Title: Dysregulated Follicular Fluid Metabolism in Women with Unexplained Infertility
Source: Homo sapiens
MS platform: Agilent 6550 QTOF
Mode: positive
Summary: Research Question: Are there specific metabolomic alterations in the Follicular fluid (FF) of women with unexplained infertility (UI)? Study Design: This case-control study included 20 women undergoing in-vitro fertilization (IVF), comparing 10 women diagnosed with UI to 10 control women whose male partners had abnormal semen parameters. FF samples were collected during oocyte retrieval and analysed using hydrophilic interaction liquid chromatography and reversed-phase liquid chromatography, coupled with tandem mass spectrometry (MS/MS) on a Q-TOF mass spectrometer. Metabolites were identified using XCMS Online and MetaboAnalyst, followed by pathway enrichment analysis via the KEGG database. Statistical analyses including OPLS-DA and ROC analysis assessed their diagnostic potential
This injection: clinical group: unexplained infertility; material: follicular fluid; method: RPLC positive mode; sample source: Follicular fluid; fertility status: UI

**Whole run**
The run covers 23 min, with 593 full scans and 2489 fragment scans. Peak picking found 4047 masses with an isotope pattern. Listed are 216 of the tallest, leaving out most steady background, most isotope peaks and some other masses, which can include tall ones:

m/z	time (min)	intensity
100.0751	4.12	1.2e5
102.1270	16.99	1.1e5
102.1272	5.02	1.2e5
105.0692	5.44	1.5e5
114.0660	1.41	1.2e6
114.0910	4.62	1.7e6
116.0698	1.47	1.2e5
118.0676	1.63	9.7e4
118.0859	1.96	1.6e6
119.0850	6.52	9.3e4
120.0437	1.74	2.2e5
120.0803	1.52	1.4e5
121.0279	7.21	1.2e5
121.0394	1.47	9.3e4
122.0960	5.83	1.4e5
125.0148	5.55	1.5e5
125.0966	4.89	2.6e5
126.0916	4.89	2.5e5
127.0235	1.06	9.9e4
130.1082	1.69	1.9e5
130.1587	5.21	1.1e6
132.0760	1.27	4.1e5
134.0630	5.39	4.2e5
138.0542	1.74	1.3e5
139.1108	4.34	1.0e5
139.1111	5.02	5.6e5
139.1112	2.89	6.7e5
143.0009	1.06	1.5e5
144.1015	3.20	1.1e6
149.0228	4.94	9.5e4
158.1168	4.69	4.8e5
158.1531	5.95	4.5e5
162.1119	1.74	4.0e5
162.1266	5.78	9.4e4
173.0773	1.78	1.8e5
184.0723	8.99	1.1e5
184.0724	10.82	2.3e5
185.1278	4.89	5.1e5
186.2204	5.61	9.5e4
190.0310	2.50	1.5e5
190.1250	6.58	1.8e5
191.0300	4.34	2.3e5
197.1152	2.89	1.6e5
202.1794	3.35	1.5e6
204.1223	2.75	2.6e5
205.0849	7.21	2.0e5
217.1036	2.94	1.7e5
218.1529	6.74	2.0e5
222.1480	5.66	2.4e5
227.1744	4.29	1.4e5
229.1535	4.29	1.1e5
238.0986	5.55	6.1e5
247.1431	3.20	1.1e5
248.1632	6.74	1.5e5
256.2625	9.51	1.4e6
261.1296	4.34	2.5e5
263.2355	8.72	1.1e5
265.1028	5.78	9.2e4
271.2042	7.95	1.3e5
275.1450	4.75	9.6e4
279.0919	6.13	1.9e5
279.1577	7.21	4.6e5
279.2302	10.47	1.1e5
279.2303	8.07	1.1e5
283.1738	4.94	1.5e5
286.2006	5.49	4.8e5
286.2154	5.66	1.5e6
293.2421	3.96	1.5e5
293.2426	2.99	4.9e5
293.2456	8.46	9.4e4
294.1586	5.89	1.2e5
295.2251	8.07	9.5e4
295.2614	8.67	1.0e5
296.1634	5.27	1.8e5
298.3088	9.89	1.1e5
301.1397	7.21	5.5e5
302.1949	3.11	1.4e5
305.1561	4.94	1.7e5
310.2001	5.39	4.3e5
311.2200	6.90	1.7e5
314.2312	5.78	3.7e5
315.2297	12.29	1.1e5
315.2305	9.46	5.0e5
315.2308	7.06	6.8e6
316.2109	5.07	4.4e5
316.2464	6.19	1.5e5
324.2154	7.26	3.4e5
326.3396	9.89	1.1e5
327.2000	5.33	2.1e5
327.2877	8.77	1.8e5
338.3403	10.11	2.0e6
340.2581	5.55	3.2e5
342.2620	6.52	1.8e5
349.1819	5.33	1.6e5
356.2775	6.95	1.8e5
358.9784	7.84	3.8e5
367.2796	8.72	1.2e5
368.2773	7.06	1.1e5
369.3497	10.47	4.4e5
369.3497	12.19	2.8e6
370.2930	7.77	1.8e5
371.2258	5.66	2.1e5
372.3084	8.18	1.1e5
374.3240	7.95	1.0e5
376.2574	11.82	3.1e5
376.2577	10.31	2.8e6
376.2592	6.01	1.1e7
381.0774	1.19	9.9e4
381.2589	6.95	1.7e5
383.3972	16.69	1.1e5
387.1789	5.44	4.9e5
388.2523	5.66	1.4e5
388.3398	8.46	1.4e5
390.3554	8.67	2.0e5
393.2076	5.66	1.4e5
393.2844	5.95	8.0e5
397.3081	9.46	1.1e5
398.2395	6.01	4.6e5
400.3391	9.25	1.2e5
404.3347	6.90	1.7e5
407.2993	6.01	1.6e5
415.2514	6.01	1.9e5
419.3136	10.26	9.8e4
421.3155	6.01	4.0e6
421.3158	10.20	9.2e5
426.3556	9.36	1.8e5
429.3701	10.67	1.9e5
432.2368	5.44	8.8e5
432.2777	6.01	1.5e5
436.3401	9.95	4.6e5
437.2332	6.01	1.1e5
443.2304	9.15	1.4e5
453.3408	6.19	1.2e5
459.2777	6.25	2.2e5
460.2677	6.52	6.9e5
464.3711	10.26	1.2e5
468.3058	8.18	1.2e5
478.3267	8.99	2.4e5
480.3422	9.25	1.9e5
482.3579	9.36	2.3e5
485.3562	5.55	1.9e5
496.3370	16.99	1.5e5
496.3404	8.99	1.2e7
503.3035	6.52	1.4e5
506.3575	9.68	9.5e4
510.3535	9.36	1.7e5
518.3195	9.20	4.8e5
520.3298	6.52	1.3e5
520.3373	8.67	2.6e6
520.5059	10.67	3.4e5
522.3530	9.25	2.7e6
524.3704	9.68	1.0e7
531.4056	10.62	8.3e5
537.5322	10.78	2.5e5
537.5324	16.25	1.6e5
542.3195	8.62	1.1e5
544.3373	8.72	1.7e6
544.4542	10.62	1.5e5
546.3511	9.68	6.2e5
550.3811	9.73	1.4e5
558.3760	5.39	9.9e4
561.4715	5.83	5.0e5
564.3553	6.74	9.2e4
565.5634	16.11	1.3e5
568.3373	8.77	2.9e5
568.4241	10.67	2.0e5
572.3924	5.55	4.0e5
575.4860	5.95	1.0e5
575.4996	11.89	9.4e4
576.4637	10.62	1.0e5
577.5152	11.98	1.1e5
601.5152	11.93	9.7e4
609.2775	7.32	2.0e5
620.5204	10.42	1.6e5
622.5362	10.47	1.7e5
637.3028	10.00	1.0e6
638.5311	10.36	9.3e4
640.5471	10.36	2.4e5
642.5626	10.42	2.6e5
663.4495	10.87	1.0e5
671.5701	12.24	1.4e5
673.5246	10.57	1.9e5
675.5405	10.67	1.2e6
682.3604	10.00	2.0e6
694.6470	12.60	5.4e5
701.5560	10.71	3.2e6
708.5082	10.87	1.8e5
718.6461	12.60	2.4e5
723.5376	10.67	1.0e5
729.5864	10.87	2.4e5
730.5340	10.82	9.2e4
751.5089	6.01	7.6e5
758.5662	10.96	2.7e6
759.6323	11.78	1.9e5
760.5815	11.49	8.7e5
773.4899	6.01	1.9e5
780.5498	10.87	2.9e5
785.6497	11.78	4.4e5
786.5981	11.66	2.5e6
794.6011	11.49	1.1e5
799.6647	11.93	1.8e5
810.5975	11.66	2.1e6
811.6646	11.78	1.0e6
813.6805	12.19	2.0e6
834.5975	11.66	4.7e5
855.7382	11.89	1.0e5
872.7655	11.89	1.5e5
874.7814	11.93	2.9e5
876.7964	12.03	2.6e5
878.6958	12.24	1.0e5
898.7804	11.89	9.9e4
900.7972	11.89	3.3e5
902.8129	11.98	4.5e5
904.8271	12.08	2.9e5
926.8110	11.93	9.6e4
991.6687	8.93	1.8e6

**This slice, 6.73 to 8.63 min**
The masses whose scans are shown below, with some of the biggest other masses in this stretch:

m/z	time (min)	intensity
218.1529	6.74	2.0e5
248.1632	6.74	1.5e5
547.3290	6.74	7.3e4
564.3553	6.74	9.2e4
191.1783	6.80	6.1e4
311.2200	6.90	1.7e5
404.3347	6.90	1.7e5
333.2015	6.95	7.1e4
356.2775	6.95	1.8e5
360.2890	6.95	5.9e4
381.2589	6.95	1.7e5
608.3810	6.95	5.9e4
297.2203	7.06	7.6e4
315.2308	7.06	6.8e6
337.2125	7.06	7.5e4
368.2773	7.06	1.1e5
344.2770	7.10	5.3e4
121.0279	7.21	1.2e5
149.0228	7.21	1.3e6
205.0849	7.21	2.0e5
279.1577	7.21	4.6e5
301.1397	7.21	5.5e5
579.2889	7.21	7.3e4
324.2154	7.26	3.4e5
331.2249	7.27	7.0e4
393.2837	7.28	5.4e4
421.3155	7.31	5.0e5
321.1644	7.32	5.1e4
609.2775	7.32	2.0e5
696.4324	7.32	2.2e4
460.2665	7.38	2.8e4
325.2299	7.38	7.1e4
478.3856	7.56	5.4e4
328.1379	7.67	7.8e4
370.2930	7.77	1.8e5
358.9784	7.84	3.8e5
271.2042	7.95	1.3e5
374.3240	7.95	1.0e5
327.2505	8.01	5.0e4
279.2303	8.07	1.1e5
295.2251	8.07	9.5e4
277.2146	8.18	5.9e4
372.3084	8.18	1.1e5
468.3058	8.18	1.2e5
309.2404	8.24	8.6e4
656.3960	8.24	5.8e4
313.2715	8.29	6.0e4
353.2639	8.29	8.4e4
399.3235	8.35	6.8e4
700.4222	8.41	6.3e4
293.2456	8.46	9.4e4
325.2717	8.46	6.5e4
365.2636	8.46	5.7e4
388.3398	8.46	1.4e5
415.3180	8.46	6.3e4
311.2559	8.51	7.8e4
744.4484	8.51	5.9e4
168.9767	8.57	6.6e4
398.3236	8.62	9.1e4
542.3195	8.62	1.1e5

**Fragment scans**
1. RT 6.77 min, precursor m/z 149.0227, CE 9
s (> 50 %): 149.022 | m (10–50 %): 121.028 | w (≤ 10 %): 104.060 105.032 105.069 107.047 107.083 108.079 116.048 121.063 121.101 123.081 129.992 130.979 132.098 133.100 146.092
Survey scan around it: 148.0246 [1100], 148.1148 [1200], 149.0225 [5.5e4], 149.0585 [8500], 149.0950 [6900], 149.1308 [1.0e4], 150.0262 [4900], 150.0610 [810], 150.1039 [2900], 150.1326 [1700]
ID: The ion is C8H5O3+. Possibly formed in the source. (p = 0.98)

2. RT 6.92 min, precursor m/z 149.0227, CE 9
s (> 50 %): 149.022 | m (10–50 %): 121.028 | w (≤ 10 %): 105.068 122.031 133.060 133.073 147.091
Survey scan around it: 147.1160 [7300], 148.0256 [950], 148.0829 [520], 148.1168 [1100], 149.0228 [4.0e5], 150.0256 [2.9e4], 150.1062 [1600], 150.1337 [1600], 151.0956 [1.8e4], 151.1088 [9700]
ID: The ion is C8H5O3+. Possibly formed in the source. (p = 0.99)

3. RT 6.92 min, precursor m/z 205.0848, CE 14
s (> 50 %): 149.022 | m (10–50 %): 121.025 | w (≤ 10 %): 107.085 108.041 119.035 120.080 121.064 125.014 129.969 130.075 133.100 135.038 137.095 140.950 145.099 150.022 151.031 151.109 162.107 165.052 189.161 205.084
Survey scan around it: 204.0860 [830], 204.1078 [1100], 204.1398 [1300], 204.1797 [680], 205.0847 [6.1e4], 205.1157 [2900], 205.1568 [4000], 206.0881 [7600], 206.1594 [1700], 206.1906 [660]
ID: The ion is C12H13O3+. (p = 0.91)

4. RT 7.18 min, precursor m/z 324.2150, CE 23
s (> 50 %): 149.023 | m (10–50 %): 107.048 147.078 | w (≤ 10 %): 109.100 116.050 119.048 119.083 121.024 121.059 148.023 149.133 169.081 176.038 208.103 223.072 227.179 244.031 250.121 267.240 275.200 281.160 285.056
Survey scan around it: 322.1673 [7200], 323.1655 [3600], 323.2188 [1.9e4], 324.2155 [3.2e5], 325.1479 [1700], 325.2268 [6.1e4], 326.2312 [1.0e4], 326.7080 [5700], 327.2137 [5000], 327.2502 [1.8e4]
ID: The ion is C18H30NO4+. (p = 0.97) Likely class: Benzene and substituted derivatives.

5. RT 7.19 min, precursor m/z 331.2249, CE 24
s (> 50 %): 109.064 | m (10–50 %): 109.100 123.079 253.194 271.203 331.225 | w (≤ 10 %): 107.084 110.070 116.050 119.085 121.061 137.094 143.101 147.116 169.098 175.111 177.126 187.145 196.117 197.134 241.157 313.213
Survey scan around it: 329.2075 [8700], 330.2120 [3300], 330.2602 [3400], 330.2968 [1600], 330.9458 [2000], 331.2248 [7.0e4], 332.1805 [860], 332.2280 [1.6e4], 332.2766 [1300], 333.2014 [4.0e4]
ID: The ion is C21H31O3+. (p = 1.00) Likely class: Steroids and steroid derivatives.

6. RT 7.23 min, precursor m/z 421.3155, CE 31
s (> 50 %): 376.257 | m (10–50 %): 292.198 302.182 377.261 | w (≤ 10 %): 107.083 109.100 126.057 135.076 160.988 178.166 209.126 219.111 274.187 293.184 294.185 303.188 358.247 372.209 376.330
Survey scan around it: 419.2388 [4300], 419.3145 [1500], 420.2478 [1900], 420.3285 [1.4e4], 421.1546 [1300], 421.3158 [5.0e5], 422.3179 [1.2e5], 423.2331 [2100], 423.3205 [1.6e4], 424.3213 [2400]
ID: Formula candidates: C23H41N4O3+, score 0.34. Losses from the precursor: C2H7N to 376.257.

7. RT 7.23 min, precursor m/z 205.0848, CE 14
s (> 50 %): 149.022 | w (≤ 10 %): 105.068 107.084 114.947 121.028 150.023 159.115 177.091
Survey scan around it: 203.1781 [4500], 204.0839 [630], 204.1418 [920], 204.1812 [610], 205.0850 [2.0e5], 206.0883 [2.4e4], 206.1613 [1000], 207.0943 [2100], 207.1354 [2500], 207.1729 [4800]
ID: The ion is C12H13O3+. (p = 1.00) Likely class: Benzene and substituted derivatives.

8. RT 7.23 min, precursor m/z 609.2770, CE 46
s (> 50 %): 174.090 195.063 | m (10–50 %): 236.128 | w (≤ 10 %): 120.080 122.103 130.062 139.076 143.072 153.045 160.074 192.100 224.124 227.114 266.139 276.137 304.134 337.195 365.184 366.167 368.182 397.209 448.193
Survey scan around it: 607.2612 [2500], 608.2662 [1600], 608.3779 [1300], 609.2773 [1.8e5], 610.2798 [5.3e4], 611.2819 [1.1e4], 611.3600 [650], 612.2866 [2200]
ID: Tentative: Reserpine (C33H40N2O9, [M+H]+), COC(=O)C1C2CC3c4[nH]c5cc(OC)ccc5c4CCN3CC2CC(OC(=O)c2cc(OC)c(OC)c(OC)c2)C1OC, or a close isomer. Compound class: Alkaloids and derivatives > Yohimbine alkaloids.

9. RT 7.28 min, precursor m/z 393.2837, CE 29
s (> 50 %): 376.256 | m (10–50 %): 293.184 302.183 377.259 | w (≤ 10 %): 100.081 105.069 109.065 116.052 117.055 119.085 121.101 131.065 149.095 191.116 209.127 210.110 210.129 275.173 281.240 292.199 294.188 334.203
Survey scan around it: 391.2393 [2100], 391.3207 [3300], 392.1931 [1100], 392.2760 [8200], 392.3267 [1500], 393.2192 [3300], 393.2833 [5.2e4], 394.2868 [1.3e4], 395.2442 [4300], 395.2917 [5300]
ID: Ion C21H37N4O3+, likely [M+NH4]+ of C21H33N3O3; structure open. (p = 0.87). Likely class: Benzene and substituted derivatives.
Possible structures for C21H33N3O3 [M+NH4]+ (probability): CC(C)(C)C(=O)Nc1cc(NC(=O)C(C)(C)C)cc(NC(=O)C(C)(C)C)c1 (0.53); N-[3,5-bis(2-methylbutanoylamino)phenyl]-2-methylbutanamide, CCC(C)C(=O)Nc1cc(NC(=O)C(C)CC)cc(NC(=O)C(C)CC)c1 (0.05); something else (0.42)

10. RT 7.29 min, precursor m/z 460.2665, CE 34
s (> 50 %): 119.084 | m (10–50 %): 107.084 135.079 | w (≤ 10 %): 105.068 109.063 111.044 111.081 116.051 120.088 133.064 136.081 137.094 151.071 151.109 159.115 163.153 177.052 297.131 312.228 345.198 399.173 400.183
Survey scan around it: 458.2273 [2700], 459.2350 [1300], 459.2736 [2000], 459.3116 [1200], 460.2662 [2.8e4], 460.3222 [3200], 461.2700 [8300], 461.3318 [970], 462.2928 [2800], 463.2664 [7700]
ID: The ion is C26H38NO6+. A better scan would help confirm this. (p = 0.94)

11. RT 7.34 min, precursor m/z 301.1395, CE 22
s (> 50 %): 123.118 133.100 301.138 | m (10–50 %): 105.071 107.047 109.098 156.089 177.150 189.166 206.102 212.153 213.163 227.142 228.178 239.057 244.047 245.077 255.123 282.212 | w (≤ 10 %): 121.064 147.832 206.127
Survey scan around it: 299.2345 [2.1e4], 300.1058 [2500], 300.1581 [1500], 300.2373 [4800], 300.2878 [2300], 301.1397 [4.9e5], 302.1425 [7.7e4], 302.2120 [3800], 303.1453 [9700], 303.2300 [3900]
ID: Best ion formula, uncertain: C16H22NaO4+.

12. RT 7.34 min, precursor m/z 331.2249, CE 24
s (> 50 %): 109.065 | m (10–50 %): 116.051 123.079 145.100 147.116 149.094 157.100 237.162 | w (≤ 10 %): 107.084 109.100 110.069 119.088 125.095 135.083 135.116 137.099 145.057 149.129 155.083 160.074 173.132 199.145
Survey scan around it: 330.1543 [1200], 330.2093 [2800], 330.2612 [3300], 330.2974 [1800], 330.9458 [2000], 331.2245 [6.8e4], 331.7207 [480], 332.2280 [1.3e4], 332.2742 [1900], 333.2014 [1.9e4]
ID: The ion is C21H31O3+. (p = 1.00). Likely class: Steroids and steroid derivatives.
Possible structures for C21H30O3 [M+H]+ (probability): 16alpha-hydroxyprogesterone, CC(=O)C1C(O)CC2C3CCC4=CC(=O)CCC4(C)C3CCC21C (0.22); hydroxyprogesterone, CC(=O)C1(O)CCC2C3CCC4=CC(=O)CCC4(C)C3CCC21C (0.10); CC(=O)C1(O)CC(C)C2C3CCC4=CC(=O)CCC4C3CCC21C (0.07); CC(=O)OC1(C)CCC2C3CCC4=CC(=O)CCC4C3CCC21C (0.04); something else (0.57)

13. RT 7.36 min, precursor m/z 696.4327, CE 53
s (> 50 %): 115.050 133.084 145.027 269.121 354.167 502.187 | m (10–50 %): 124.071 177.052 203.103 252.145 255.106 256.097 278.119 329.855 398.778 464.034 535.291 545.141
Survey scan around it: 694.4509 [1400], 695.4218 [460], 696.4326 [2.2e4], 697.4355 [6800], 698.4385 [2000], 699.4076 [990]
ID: Best ion formula, uncertain: C30H66NO16+. A better scan would help confirm this. Much of the strong signal is not assigned to this ion.

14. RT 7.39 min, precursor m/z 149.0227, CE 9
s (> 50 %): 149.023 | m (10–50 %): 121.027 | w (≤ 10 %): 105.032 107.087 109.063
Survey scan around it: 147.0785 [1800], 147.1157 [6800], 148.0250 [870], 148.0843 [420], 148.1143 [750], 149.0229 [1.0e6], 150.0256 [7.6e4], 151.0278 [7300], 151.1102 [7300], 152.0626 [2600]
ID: The ion is C8H5O3+. (p = 0.99)

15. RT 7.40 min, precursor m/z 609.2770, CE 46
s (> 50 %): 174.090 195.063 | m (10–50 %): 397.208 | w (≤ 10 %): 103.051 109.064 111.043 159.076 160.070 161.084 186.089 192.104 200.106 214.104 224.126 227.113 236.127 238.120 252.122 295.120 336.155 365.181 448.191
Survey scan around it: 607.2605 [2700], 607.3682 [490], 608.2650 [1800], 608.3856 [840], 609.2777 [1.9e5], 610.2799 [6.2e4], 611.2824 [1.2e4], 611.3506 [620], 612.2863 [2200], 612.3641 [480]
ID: Formula C33H40N2O9, ion [M+H]+. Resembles Reserpine (C(=O)(OC)C1C2CC3c4[nH]c5cc(OC)ccc5c4CCN3CC2CC(OC(=O)c2cc(OC)c(OC)c(OC)c2)C1OC) but not peak for peak; possibly an isomer. Compound class: Alkaloids and derivatives > Yohimbine alkaloids.

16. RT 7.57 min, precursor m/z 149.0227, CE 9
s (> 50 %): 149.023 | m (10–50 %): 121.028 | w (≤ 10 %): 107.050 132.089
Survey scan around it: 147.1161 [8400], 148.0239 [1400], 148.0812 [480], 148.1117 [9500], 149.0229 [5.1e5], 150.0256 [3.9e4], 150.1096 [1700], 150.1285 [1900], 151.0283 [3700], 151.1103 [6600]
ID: The ion is C8H5O3+. Possibly formed in the source. (p = 0.99)

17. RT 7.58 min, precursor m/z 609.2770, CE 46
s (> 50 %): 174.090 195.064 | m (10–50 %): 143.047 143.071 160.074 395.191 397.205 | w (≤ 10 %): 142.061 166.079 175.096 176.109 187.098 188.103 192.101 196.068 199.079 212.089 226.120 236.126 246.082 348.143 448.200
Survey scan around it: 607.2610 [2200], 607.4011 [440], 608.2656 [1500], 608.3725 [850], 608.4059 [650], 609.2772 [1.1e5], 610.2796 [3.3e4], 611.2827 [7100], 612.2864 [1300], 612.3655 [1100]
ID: Formula C33H40N2O9, ion [M+H]+. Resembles Reserpine (COC(=O)C1C2CC3c4[nH]c5cc(OC)ccc5c4CCN3CC2CC(OC(=O)c2cc(OC)c(OC)c(OC)c2)C1OC) but not peak for peak; possibly an isomer. Belongs to Yohimbine alkaloids.

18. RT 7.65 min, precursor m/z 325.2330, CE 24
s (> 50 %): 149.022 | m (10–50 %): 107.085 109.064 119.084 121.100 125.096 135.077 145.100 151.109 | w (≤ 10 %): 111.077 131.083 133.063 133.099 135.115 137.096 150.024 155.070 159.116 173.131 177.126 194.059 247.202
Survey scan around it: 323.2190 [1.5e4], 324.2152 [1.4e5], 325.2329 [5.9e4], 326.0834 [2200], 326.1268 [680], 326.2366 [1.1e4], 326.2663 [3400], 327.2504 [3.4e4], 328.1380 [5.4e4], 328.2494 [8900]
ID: By mass alone: 121.100 C9H13+, 109.064 C7H9O+, 107.085 C8H11+.

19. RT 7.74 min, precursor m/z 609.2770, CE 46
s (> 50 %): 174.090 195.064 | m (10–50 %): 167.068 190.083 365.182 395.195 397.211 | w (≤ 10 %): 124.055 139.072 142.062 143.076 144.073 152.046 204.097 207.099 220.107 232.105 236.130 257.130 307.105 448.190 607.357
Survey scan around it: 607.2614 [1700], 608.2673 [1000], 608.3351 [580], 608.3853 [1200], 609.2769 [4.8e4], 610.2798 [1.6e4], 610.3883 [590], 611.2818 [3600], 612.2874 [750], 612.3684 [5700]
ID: Formula C33H40N2O9, ion [M+H]+. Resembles Reserpine (COC(=O)C1C2CC3c4[nH]c5cc(OC)ccc5c4CCN3CC2CC(OC(=O)c2cc(OC)c(OC)c(OC)c2)C1OC) but not peak for peak; possibly an isomer. Class: Alkaloids and derivatives / Yohimbine alkaloids.

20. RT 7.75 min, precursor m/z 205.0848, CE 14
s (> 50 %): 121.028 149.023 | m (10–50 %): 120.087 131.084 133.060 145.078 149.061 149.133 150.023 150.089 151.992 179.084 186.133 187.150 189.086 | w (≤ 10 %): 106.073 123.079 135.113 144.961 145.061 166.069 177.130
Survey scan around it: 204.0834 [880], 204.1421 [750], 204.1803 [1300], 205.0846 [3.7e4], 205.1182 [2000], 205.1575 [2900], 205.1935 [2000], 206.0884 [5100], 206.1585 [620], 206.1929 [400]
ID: Best ion formula, uncertain: C12H13O3+. (p = 0.84)

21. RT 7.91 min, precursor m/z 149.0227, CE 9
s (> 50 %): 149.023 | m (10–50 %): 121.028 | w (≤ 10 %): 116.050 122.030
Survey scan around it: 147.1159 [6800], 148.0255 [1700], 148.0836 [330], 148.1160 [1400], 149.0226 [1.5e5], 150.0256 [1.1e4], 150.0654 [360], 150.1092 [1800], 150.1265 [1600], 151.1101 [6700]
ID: The ion is C8H5O3+. (p = 0.98)

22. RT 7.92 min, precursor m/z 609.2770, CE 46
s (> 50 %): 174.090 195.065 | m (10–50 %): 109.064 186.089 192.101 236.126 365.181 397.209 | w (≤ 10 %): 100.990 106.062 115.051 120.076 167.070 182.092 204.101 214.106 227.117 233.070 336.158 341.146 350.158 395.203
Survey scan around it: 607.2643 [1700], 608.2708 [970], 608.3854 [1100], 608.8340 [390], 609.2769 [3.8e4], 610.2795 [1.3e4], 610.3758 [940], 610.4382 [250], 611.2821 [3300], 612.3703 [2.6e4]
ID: Formula C33H40N2O9, ion [M+H]+. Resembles Reserpine (COc1ccc2c3c([nH]c2c1)C1CC2C(CC(OC(=O)c4cc(OC)c(OC)c(OC)c4)C(OC)C2C(=O)OC)CN1CC3) but not peak for peak; possibly an isomer. Compound class: Alkaloids and derivatives / Yohimbine alkaloids.

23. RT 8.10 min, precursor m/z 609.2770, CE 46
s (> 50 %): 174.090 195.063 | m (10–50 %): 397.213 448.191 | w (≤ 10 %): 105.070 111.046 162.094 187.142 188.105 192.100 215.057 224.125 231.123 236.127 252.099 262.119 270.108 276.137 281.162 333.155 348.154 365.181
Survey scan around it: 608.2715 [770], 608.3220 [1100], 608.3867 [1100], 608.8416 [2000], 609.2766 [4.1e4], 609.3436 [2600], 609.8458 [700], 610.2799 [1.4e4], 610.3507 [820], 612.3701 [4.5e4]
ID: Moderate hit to Reserpine, COC(=O)C1C2CC3c4[nH]c5cc(OC)ccc5c4CCN3CC2CC(OC(=O)c2cc(OC)c(OC)c(OC)c2)C1OC; C33H40N2O9 as [M+H]+. The formula is firmer than the structure. (Alkaloids and derivatives / Yohimbine alkaloids)

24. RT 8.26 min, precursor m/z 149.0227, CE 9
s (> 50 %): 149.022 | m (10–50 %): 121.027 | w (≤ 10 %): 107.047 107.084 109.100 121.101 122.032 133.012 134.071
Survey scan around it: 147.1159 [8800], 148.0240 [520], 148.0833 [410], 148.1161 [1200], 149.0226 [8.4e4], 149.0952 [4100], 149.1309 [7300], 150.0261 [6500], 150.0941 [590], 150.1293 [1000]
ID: Best ion formula, uncertain: C8H5O3+. Possibly formed in the source. (p = 0.85)

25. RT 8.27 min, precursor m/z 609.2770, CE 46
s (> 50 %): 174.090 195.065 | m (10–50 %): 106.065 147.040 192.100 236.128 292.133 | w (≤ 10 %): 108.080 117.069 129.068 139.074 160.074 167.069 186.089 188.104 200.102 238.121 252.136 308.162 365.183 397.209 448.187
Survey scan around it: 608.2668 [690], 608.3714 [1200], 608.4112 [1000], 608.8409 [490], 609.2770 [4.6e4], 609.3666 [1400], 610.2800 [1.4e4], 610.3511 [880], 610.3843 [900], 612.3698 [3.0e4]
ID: The ion is C33H41N2O9+. (p = 1.00) Likely class: Corynanthean-type alkaloids.

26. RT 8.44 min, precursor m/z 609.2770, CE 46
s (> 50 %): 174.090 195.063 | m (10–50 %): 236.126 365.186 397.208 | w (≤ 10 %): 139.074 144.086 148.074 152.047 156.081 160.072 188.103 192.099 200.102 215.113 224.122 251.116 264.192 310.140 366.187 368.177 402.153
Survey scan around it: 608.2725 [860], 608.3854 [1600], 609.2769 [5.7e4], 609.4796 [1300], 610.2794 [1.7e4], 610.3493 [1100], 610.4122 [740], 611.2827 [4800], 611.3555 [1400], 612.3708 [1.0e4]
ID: Formula C33H40N2O9, ion [M+H]+. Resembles Reserpine (COC(=O)C1C2CC3c4[nH]c5cc(OC)ccc5c4CCN3CC2CC(OC(=O)c2cc(OC)c(OC)c(OC)c2)C1OC) but not peak for peak; possibly an isomer. (Alkaloids and derivatives / Yohimbine alkaloids)

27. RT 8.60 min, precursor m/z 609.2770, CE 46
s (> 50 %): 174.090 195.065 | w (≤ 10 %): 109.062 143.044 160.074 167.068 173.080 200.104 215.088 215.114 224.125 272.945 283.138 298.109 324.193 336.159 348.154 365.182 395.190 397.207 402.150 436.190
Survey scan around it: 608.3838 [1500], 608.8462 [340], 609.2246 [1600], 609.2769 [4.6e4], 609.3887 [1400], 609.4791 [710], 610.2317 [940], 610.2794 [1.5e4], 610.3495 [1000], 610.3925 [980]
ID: Level 3: C33H40N2O9 | [M+H]+ | Reserpine or isomer | O(C)c1c(OC)cc(C(=O)OC2CC3CN4CCc5c([nH]c6cc(OC)ccc56)C4CC3C(C(=O)OC)C2OC)cc1OC. (Alkaloids and derivatives > Yohimbine alkaloids)

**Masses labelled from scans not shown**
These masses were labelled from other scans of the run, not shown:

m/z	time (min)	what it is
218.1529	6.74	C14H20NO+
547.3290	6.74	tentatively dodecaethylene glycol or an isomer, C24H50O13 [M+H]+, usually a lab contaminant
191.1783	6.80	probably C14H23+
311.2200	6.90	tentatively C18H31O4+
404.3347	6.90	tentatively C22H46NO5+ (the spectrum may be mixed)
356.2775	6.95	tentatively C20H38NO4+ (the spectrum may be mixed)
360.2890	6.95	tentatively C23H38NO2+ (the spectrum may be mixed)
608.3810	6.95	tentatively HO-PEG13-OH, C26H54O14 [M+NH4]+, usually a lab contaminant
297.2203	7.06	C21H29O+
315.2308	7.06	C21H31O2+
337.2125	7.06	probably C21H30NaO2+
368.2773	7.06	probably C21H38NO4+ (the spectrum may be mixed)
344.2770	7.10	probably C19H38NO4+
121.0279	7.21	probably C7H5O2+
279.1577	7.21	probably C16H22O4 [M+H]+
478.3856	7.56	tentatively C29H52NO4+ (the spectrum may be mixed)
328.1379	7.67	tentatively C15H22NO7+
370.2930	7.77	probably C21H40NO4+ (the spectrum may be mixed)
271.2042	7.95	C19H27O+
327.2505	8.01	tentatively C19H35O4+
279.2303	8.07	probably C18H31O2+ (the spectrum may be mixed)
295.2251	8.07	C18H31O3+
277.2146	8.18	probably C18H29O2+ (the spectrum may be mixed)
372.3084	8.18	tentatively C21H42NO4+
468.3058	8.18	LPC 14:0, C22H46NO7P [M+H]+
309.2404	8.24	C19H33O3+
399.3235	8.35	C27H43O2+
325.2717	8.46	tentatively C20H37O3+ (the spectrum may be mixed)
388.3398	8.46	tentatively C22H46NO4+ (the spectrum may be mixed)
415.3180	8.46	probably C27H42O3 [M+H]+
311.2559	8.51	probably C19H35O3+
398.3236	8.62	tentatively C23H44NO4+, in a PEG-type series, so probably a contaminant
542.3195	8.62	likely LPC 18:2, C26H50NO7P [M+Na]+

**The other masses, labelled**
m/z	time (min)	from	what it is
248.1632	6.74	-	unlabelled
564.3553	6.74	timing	probably [M+NH4]+ of the molecule that gives 547.3290 (tentatively dodecaethylene glycol or an isomer), usually a lab contaminant
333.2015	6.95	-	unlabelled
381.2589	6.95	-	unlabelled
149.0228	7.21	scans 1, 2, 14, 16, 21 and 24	C8H5O3+
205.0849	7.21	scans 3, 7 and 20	C12H13O3+
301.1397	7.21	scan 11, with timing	probably [M+Na]+ of the molecule that gives 279.1577 (C16H22O4)
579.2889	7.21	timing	probably [2M+Na]+ of the molecule that gives 279.1577 (C16H22O4)
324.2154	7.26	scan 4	C18H30NO4+
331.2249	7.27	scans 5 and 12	C21H31O3+
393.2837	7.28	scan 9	probably C21H33N3O3 [M+NH4]+
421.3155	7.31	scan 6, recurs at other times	unlabelled (perhaps background, or a peak's tail)
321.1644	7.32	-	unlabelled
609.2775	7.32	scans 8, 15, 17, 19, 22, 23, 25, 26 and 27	tentatively Reserpine or an isomer, C33H40N2O9 [M+H]+, often an added standard
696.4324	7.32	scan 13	tentatively C30H66NO16+ (the spectrum may be mixed), in a PEG-type series, so probably a contaminant
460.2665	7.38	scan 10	probably C26H38NO6+
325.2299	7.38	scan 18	unlabelled
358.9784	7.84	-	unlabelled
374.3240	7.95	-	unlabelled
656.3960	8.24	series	likely a PEG-type polymer or detergent, in a series 44.026 Da apart in neutral mass
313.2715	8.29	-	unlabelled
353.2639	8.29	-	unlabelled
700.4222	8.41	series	likely a PEG-type polymer or detergent, in a series 44.026 Da apart in neutral mass
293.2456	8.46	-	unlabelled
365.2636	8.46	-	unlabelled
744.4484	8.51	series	likely a PEG-type polymer or detergent, in a series 44.026 Da apart in neutral mass
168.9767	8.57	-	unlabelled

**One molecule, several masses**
- At 6.74 min, 2 masses probably come from one molecule, tentatively dodecaethylene glycol or an isomer (C24H50O13), usually a lab contaminant: 547.3290 [M+H]+ and 564.3553 [M+NH4]+.
- At 7.21 min, 3 masses probably come from one molecule, C16H22O4: 279.1577 [M+H]+, 301.1397 [M+Na]+ and 579.2889 [2M+Na]+.